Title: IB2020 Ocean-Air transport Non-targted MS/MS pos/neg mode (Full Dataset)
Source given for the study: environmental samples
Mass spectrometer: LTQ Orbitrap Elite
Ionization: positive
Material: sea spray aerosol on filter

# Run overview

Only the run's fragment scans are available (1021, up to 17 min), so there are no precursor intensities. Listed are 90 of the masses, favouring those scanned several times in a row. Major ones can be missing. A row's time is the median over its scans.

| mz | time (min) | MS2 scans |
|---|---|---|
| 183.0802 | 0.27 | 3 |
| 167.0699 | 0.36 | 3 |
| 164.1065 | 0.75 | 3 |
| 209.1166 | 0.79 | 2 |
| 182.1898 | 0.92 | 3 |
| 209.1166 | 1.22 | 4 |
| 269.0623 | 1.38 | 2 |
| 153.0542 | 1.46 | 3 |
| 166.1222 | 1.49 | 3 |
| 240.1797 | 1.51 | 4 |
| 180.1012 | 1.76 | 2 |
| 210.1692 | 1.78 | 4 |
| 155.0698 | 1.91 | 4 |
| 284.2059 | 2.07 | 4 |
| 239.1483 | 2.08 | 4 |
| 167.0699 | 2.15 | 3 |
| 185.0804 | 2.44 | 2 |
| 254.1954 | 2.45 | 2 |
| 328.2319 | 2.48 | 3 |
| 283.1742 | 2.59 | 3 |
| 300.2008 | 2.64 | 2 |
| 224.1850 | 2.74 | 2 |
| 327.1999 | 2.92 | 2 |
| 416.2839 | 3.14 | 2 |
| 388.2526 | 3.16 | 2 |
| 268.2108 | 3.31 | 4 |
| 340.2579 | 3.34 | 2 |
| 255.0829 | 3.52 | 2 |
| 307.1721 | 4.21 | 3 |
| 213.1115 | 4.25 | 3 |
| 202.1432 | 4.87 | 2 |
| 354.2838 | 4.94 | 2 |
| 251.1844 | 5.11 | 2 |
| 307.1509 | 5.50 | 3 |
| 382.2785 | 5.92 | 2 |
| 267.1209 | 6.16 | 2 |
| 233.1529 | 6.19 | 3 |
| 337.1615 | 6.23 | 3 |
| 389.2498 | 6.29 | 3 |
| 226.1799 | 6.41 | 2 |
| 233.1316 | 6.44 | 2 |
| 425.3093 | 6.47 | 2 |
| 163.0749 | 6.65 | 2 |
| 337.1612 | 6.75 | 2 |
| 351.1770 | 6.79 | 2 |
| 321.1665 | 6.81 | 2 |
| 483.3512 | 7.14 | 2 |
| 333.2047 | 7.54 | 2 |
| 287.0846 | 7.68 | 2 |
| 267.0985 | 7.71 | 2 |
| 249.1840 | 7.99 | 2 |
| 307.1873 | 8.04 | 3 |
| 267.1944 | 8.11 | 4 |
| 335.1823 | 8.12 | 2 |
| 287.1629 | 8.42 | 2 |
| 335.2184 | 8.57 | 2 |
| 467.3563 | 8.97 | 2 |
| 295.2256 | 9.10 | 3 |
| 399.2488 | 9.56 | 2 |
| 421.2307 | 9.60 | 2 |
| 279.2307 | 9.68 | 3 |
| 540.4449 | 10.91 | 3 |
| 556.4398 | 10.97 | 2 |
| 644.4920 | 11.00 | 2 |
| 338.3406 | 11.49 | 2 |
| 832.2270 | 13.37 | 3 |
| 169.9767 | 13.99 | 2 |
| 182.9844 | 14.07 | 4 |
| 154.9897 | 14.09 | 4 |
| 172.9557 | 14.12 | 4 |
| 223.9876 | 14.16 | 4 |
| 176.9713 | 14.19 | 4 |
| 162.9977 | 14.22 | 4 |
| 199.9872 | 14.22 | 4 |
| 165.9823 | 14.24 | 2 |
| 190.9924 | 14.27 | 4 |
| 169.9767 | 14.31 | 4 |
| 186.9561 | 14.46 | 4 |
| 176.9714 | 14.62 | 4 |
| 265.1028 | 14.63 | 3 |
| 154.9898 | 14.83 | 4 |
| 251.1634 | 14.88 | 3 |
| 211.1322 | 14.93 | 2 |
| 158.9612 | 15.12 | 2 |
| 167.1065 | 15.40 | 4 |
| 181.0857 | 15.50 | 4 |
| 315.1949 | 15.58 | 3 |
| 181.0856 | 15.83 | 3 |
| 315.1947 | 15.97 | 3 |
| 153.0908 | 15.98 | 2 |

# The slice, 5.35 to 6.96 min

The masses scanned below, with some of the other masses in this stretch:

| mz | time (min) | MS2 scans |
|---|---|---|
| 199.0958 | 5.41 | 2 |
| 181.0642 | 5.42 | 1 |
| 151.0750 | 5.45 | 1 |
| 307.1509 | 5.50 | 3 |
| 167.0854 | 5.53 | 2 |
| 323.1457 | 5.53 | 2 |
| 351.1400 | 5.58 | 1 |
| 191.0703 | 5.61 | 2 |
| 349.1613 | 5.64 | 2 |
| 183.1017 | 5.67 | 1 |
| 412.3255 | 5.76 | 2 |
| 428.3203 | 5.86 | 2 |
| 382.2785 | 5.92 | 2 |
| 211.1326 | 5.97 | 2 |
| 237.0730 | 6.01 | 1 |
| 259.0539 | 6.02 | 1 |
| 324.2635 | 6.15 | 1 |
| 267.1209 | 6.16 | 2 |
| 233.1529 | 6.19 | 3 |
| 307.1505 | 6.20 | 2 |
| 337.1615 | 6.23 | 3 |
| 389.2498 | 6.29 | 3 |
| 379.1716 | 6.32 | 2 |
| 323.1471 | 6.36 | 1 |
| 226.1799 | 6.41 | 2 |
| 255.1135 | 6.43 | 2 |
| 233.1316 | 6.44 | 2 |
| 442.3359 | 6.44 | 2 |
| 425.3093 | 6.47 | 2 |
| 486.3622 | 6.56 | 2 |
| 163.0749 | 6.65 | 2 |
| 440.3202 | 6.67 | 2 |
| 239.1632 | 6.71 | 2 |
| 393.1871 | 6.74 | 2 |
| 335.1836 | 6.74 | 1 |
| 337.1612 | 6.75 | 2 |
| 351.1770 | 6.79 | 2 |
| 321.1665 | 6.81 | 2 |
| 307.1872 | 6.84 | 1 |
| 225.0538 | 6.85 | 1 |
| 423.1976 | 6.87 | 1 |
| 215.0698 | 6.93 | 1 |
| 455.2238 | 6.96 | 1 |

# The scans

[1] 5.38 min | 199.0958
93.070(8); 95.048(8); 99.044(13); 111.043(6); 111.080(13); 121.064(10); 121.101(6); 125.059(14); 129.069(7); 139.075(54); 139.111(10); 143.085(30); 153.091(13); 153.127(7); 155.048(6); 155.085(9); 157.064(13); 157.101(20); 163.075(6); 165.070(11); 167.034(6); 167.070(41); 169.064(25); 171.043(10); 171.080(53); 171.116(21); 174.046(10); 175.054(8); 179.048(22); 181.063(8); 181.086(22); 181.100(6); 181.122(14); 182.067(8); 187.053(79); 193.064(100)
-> Likely formula C10H14O4 ([M+H]+, ion C10H15O4+).

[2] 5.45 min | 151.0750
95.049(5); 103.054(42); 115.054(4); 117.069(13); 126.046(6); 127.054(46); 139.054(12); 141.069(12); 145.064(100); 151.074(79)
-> The ion is C9H11O2+.

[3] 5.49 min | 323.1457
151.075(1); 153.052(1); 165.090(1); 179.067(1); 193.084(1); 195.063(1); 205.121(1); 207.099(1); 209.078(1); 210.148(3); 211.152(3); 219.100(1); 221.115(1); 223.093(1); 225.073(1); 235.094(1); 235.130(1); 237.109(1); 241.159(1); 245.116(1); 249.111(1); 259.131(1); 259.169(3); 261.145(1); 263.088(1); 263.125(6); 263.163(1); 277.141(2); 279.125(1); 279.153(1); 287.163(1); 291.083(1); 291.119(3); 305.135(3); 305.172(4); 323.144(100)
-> Likely formula C15H24O6 ([M+Na]+, ion C15H24NaO6+). This scan alone may not settle the call. (p = 0.77).
Assigned peaks: 151.075 = C9H11O2+ loss of C6H13NaO4; 153.052 = C6H10NaO3+ loss of C9H14O3; 165.090 = C10H13O2+ loss of C5H11NaO4; 179.067 = C8H12NaO3+ loss of C7H12O3; 193.084 = C9H14NaO3+ loss of C6H10O3; 195.063 = C8H12NaO4+ loss of C7H12O2; 205.121 = C13H17O2+; 209.078 = C9H14NaO4+ loss of C6H10O2; 223.093 = C10H16NaO4+ loss of C5H8O2; 225.073 = C9H14NaO5+ loss of C6H10O; 235.094 = C11H16NaO4+ loss of C4H8O2; 235.130 = C12H20NaO3+ loss of C3H4O3; 237.109 = C11H18NaO4+ loss of C4H6O2; 245.116 = C15H17O3+; 249.111 = C14H17O4+; 261.145 = C14H22NaO3+ loss of CH2O3; 263.088 = C12H16NaO5+ loss of C3H8O; 263.125 = C13H20NaO4+ loss of C2H4O2; 277.141 = C14H22NaO4+ loss of CH2O2; 291.119 = C14H20NaO5+ loss of CH4O; 305.135 = C15H22NaO5+ loss of H2O; 323.144 = C15H24NaO6+ (precursor)

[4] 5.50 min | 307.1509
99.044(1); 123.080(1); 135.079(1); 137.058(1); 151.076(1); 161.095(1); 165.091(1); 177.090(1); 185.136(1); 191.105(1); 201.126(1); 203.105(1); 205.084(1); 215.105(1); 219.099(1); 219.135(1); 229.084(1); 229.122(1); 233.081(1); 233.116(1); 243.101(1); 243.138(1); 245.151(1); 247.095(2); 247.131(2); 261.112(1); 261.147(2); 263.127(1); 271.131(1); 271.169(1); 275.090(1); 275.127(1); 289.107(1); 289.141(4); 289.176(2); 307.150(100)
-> Best ion formula, uncertain: C15H24NaO5+. May be an in-source fragment.

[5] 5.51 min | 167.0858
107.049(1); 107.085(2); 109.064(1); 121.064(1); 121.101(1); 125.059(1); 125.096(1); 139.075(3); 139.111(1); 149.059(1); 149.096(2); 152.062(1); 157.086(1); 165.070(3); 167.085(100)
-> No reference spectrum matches. No formula scored well. Fragments with one fitting formula: 165.070 C13H9+.

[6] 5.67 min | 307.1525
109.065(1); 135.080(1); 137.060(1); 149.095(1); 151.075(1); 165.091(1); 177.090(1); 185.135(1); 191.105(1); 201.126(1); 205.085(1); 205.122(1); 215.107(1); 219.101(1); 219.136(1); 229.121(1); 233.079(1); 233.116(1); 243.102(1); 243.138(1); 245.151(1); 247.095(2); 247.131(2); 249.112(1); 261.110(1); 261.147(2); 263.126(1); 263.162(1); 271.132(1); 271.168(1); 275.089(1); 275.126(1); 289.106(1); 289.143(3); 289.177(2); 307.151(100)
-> Best ion formula, uncertain: C17H23O5+. May be an in-source fragment. (p = 0.84).
Assigned peaks: 109.065 = C7H9O+ loss of C10H14O4; 135.080 = C9H11O+ loss of C8H12O4; 137.060 = C8H9O2+ loss of C9H14O3; 149.095 = C10H13O+ loss of C7H10O4; 151.075 = C9H11O2+ loss of C8H12O3; 165.091 = C10H13O2+ loss of C7H10O3; 177.090 = C11H13O2+ loss of C6H10O3; 191.105 = C12H15O2+ loss of C5H8O3; 201.126 = C14H17O+ loss of C3H6O4; 205.085 = C12H13O3+ loss of C5H10O2; 205.122 = C13H17O2+ loss of C4H6O3; 215.107 = C14H15O2+ loss of C3H8O3; 219.101 = C13H15O3+ loss of C4H8O2; 229.121 = C15H17O2+ loss of C2H6O3; 233.079 = C13H13O4+ loss of C4H10O; 233.116 = C14H17O3+ loss of C3H6O2; 243.102 = C15H15O3+; 243.138 = C16H19O2+ loss of CH2O2 + H2O; 247.095 = C14H15O4+ loss of C3H8O; 247.131 = C15H19O3+ loss of C2H4O2; 249.112 = C14H17O4+ loss of C3H6O; 261.147 = C16H21O3+ loss of CH2O2; 263.126 = C15H19O4+ loss of C2H4O; 271.132 = C17H19O3+ loss of 2 H2O; 275.126 = C16H19O4+ loss of CH4O; 289.143 = C17H21O4+ loss of H2O; 307.151 = C17H23O5+ (precursor)

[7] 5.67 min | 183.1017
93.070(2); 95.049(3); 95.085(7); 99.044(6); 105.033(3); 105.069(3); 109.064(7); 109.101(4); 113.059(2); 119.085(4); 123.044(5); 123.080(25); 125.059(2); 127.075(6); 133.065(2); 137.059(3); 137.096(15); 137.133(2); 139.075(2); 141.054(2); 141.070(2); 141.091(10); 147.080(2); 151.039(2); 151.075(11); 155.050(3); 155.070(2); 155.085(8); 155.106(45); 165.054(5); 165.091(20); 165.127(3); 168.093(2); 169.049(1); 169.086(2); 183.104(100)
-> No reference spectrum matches. No formula scored well. Neutral losses: H2O to 165.091, CO to 155.106, CH2O2 to 137.096, C2H4O2 to 123.080. Fragments with one fitting formula: 165.091 C10H13O2+, 155.106 C9H15O2+, 151.075 C9H11O2+, 141.091 C8H13O2+, 137.096 C9H13O+, 137.059 C8H9O2+, 127.075 C7H11O2+, 125.059 C7H9O2+, 123.080 C8H11O+, 123.044 C7H7O2+, 119.085 C9H11+, 113.059 C6H9O2+, 109.101 C8H13+, 109.064 C7H9O+, 105.069 C8H9+, 99.044 C5H7O2+, 95.085 C7H11+, 95.049 C6H7O+.

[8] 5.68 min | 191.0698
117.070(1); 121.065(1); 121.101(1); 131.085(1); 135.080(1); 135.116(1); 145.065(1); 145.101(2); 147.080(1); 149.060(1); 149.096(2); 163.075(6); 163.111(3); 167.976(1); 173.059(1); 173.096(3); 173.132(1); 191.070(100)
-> Best ion formula, uncertain: C11H11O3+. (p = 0.82).
Assigned peaks: 117.070 = C9H9+ loss of C2H2O3; 121.065 = C8H9O+ loss of C3H2O2; 135.080 = C9H11O+ loss of C2O2; 145.065 = C10H9O+ loss of CH2O2; 147.080 = C10H11O+ loss of CO2; 149.060 = C9H9O2+ loss of C2H2O; 163.075 = C10H11O2+ loss of CO; 173.059 = C11H9O2+ loss of H2O; 191.070 = C11H11O3+ (precursor)

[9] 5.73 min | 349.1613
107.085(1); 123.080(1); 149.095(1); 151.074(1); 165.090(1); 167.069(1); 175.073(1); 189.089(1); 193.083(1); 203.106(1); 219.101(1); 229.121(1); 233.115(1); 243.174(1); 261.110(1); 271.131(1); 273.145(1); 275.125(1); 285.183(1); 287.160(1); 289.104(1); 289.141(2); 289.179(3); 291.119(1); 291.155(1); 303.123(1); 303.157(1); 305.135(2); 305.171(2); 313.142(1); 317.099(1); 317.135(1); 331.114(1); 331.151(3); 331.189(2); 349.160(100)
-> Best ion formula, uncertain: C17H26NaO6+. (p = 0.58).
Assigned peaks: 107.085 = C8H11+; 123.080 = C8H11O+; 149.095 = C10H13O+; 151.074 = C9H11O2+ loss of C8H15NaO4; 165.090 = C10H13O2+ loss of C7H13NaO4; 167.069 = C9H11O3+ loss of C8H15NaO3; 175.073 = C9H12NaO2+ loss of C8H14O4; 189.089 = C12H13O2+; 193.083 = C9H14NaO3+ loss of C8H12O3; 203.106 = C13H15O2+; 219.101 = C13H15O3+; 229.121 = C15H17O2+; 273.145 = C15H22NaO3+ loss of C2H4O3; 289.104 = C14H18NaO5+ loss of C3H8O; 291.119 = C14H20NaO5+ loss of C3H6O; 291.155 = C15H24NaO4+ loss of C2H2O2; 305.135 = C15H22NaO5+ loss of C2H4O; 305.171 = C16H26NaO4+ loss of CO2; 317.135 = C16H22NaO5+ loss of CH4O; 331.151 = C17H24NaO5+ loss of H2O; 349.160 = C17H26NaO6+ (precursor)

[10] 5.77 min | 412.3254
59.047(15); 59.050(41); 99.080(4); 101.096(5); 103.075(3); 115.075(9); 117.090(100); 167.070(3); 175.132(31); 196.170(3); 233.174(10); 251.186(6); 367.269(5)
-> Likely formula C20H42O7 ([M+NH4]+, ion C20H46NO7+). (p = 0.86). Likely class: Organooxygen compounds.
Assigned peaks: 59.050 = C3H7O+; 99.080 = C6H11O+; 101.096 = C6H13O+; 115.075 = C6H11O2+; 117.090 = C6H13O2+; 175.132 = C9H19O3+
Structure candidates for C20H42O7 [M+NH4]+, most likely first: CCOC(C)COC(C)COC(C)COC(C)COC(C)COC(C)CO: 34%; CCOCC(C)OCC(C)OCC(C)OCC(C)OCC(C)OCC(C)O: 25%; something else: 41%

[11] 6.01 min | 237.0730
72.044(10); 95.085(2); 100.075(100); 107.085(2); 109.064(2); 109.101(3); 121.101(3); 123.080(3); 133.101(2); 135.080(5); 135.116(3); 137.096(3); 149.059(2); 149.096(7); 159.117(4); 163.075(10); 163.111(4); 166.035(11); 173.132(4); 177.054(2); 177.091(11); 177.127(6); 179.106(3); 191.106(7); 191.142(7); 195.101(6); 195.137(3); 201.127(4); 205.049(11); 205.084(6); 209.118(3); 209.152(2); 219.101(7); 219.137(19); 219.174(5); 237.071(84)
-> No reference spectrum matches. No formula scored well. Fragments with one fitting formula: 100.075 C5H10NO+, 72.044 C3H6NO+.

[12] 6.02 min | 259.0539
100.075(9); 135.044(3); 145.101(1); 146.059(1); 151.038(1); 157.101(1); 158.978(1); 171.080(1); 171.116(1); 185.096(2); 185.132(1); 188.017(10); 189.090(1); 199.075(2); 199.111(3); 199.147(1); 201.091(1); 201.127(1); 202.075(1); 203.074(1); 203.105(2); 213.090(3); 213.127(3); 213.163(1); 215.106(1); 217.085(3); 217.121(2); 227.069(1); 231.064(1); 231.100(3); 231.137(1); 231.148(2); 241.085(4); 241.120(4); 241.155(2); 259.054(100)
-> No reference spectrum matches. No formula scored well. Fragments with one fitting formula: 100.075 C5H10NO+.

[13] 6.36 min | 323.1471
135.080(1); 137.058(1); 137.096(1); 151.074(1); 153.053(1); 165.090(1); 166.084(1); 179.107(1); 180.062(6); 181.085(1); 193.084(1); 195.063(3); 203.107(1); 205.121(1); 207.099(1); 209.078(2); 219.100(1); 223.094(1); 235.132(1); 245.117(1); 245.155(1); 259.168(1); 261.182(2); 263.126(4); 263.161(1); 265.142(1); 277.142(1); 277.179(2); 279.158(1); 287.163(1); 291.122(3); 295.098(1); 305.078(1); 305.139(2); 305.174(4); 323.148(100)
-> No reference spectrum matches. No formula scored well. Neutral losses: CH4O to 291.122, CO2 to 279.158, CH2O2 to 277.142, C2H4O2 to 263.126. Fragments with one fitting formula: 165.090 C10H13O2+.

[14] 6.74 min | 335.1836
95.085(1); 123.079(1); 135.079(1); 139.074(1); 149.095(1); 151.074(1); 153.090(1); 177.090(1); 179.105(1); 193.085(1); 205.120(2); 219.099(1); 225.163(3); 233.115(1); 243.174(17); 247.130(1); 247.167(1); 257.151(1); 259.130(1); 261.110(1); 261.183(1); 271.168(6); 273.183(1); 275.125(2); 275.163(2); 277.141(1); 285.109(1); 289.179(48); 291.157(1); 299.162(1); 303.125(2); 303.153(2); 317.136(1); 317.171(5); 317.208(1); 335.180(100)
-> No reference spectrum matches. Tentative formulas, best first: C19H27O5+, score 0.93. Top candidate: [M+H]+ of C19H26O5. If C19H27O5+: assigned ions: 289.179 C18H25O3+, 275.163 C17H23O3+, 271.168 C18H23O2+, 243.174 C17H23O+, 225.163 C17H21+. Neutral losses: CH2O2 to 289.179, CH2O2 + H2O to 271.168.

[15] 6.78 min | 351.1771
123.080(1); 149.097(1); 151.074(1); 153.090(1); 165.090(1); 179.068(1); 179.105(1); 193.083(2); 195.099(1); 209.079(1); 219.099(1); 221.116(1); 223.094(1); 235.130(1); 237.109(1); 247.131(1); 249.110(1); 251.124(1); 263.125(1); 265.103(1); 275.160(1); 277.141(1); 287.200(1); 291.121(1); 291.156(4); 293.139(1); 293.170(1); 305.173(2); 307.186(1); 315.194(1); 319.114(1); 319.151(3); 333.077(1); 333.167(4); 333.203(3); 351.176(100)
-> Best ion formula, uncertain: C17H28NaO6+. This scan alone may not settle the call. (p = 0.81).
Assigned peaks: 123.080 = C8H11O+; 151.074 = C9H11O2+; 153.090 = C9H13O2+ loss of C8H15NaO4; 165.090 = C10H13O2+ loss of C7H15NaO4; 179.068 = C8H12NaO3+ loss of C9H16O3; 193.083 = C9H14NaO3+ loss of C8H14O3; 195.099 = C9H16NaO3+ loss of C8H12O3; 221.116 = C13H17O3+; 223.094 = C10H16NaO4+ loss of C7H12O2; 235.130 = C12H20NaO3+ loss of C5H8O3; 237.109 = C11H18NaO4+ loss of C6H10O2; 249.110 = C14H17O4+; 251.124 = C12H20NaO4+ loss of C5H8O2; 265.103 = C12H18NaO5+ loss of C5H10O; 275.160 = C15H24NaO3+ loss of C2H4O3; 291.156 = C15H24NaO4+ loss of C2H4O2; 293.170 = C15H26NaO4+ loss of C2H2O2; 307.186 = C16H28NaO4+ loss of CO2; 319.151 = C16H24NaO5+ loss of CH4O; 333.167 = C17H26NaO5+ loss of H2O; 351.176 = C17H28NaO6+ (precursor)

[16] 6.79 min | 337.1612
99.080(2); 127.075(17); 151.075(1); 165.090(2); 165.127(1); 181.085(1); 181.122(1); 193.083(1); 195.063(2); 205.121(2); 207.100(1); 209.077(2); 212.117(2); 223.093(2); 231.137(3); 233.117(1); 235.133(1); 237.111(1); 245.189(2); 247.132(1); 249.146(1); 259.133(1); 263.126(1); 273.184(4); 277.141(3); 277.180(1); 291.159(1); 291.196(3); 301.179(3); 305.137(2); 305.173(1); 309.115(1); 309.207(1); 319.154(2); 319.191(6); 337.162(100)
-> Best ion formula, uncertain: C16H26NaO6+. This scan alone may not settle the call. (p = 0.77).
Assigned peaks: 99.080 = C6H11O+; 127.075 = C7H11O2+; 151.075 = C9H11O2+ loss of C7H15NaO4; 165.090 = C10H13O2+ loss of C6H13NaO4; 165.127 = C11H17O+ loss of C5H9NaO5; 181.085 = C10H13O3+ loss of C6H13NaO3; 181.122 = C11H17O2+ loss of C5H9NaO4; 193.083 = C9H14NaO3+ loss of C7H12O3; 195.063 = C8H12NaO4+ loss of C8H14O2; 205.121 = C13H17O2+; 209.077 = C9H14NaO4+ loss of C7H12O2; 223.093 = C10H16NaO4+ loss of C6H10O2; 231.137 = C15H19O2+; 233.117 = C14H17O3+; 235.133 = C14H19O3+; 237.111 = C13H17O4+; 247.132 = C15H19O3+; 263.126 = C15H19O4+; 277.141 = C14H22NaO4+ loss of C2H4O2; 337.162 = C16H26NaO6+ (precursor)

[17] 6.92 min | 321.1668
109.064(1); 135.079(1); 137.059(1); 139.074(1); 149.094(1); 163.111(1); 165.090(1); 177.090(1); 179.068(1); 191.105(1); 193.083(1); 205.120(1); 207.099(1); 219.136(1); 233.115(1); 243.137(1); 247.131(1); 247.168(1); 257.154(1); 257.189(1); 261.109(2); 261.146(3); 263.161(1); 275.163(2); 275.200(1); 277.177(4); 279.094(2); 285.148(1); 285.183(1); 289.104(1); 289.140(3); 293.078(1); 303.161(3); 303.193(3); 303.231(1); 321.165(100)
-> Likely formula C16H26O5 ([M+Na]+, ion C16H26NaO5+).

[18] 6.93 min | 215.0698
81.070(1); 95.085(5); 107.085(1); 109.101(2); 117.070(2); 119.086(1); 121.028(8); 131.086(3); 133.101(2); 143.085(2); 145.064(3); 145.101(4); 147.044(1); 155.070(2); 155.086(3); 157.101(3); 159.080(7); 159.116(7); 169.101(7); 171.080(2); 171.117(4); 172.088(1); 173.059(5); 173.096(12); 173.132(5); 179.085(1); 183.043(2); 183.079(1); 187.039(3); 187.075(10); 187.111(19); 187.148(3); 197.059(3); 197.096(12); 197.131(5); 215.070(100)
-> Best ion formula, uncertain: C13H11O3+.

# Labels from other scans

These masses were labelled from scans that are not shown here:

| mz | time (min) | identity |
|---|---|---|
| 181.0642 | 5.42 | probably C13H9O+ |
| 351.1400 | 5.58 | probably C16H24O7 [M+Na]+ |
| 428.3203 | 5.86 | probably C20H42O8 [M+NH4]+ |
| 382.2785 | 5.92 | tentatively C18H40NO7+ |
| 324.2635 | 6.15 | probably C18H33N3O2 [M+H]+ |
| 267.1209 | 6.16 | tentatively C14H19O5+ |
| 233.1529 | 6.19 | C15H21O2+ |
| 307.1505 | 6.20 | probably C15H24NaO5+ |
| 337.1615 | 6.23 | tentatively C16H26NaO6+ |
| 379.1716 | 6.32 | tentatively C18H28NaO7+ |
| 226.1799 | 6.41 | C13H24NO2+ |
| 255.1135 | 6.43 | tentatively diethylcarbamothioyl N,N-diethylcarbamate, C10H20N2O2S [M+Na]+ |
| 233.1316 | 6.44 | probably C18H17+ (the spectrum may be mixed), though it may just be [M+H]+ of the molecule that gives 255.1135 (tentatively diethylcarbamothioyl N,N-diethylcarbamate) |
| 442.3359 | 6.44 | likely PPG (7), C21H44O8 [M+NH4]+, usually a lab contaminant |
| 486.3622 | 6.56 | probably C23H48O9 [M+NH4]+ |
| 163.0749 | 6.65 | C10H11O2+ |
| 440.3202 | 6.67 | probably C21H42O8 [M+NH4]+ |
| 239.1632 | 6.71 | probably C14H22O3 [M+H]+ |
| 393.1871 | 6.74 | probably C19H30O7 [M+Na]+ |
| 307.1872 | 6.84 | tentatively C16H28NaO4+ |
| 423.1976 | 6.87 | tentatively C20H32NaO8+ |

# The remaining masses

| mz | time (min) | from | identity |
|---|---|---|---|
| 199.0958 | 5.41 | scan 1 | probably C10H14O4 [M+H]+ |
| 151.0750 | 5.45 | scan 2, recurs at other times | probably C9H11O2+ (perhaps background, or a peak's tail) |
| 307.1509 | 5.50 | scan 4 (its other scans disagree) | tentatively C15H24NaO5+ |
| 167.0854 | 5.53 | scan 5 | unassigned |
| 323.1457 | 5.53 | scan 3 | probably C15H24O6 [M+Na]+ |
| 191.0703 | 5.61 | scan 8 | tentatively C11H11O3+ |
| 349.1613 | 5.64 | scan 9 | tentatively C17H26NaO6+ |
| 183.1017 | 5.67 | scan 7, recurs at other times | unassigned (perhaps background, or a peak's tail) |
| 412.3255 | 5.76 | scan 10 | probably C20H42O7 [M+NH4]+ |
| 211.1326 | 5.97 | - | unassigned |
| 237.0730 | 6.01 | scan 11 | unassigned |
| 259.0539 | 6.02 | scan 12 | unassigned |
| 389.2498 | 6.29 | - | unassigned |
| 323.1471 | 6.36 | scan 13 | unassigned |
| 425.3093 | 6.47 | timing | probably [M+H]+ of the molecule that gives 442.3359 (likely PPG (7)), usually a lab contaminant |
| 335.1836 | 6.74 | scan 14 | unassigned |
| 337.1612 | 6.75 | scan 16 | tentatively C16H26NaO6+ |
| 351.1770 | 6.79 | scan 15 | tentatively C17H28NaO6+ |
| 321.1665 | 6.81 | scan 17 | probably C16H26O5 [M+Na]+ |
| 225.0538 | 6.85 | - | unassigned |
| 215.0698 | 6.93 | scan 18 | tentatively C13H11O3+ |
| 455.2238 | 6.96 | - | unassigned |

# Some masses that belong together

- At 6.44 min, 2 masses probably come from one molecule, likely PPG (7) (C21H44O8), usually a lab contaminant: 442.3359 [M+NH4]+ and 425.3093 [M+H]+.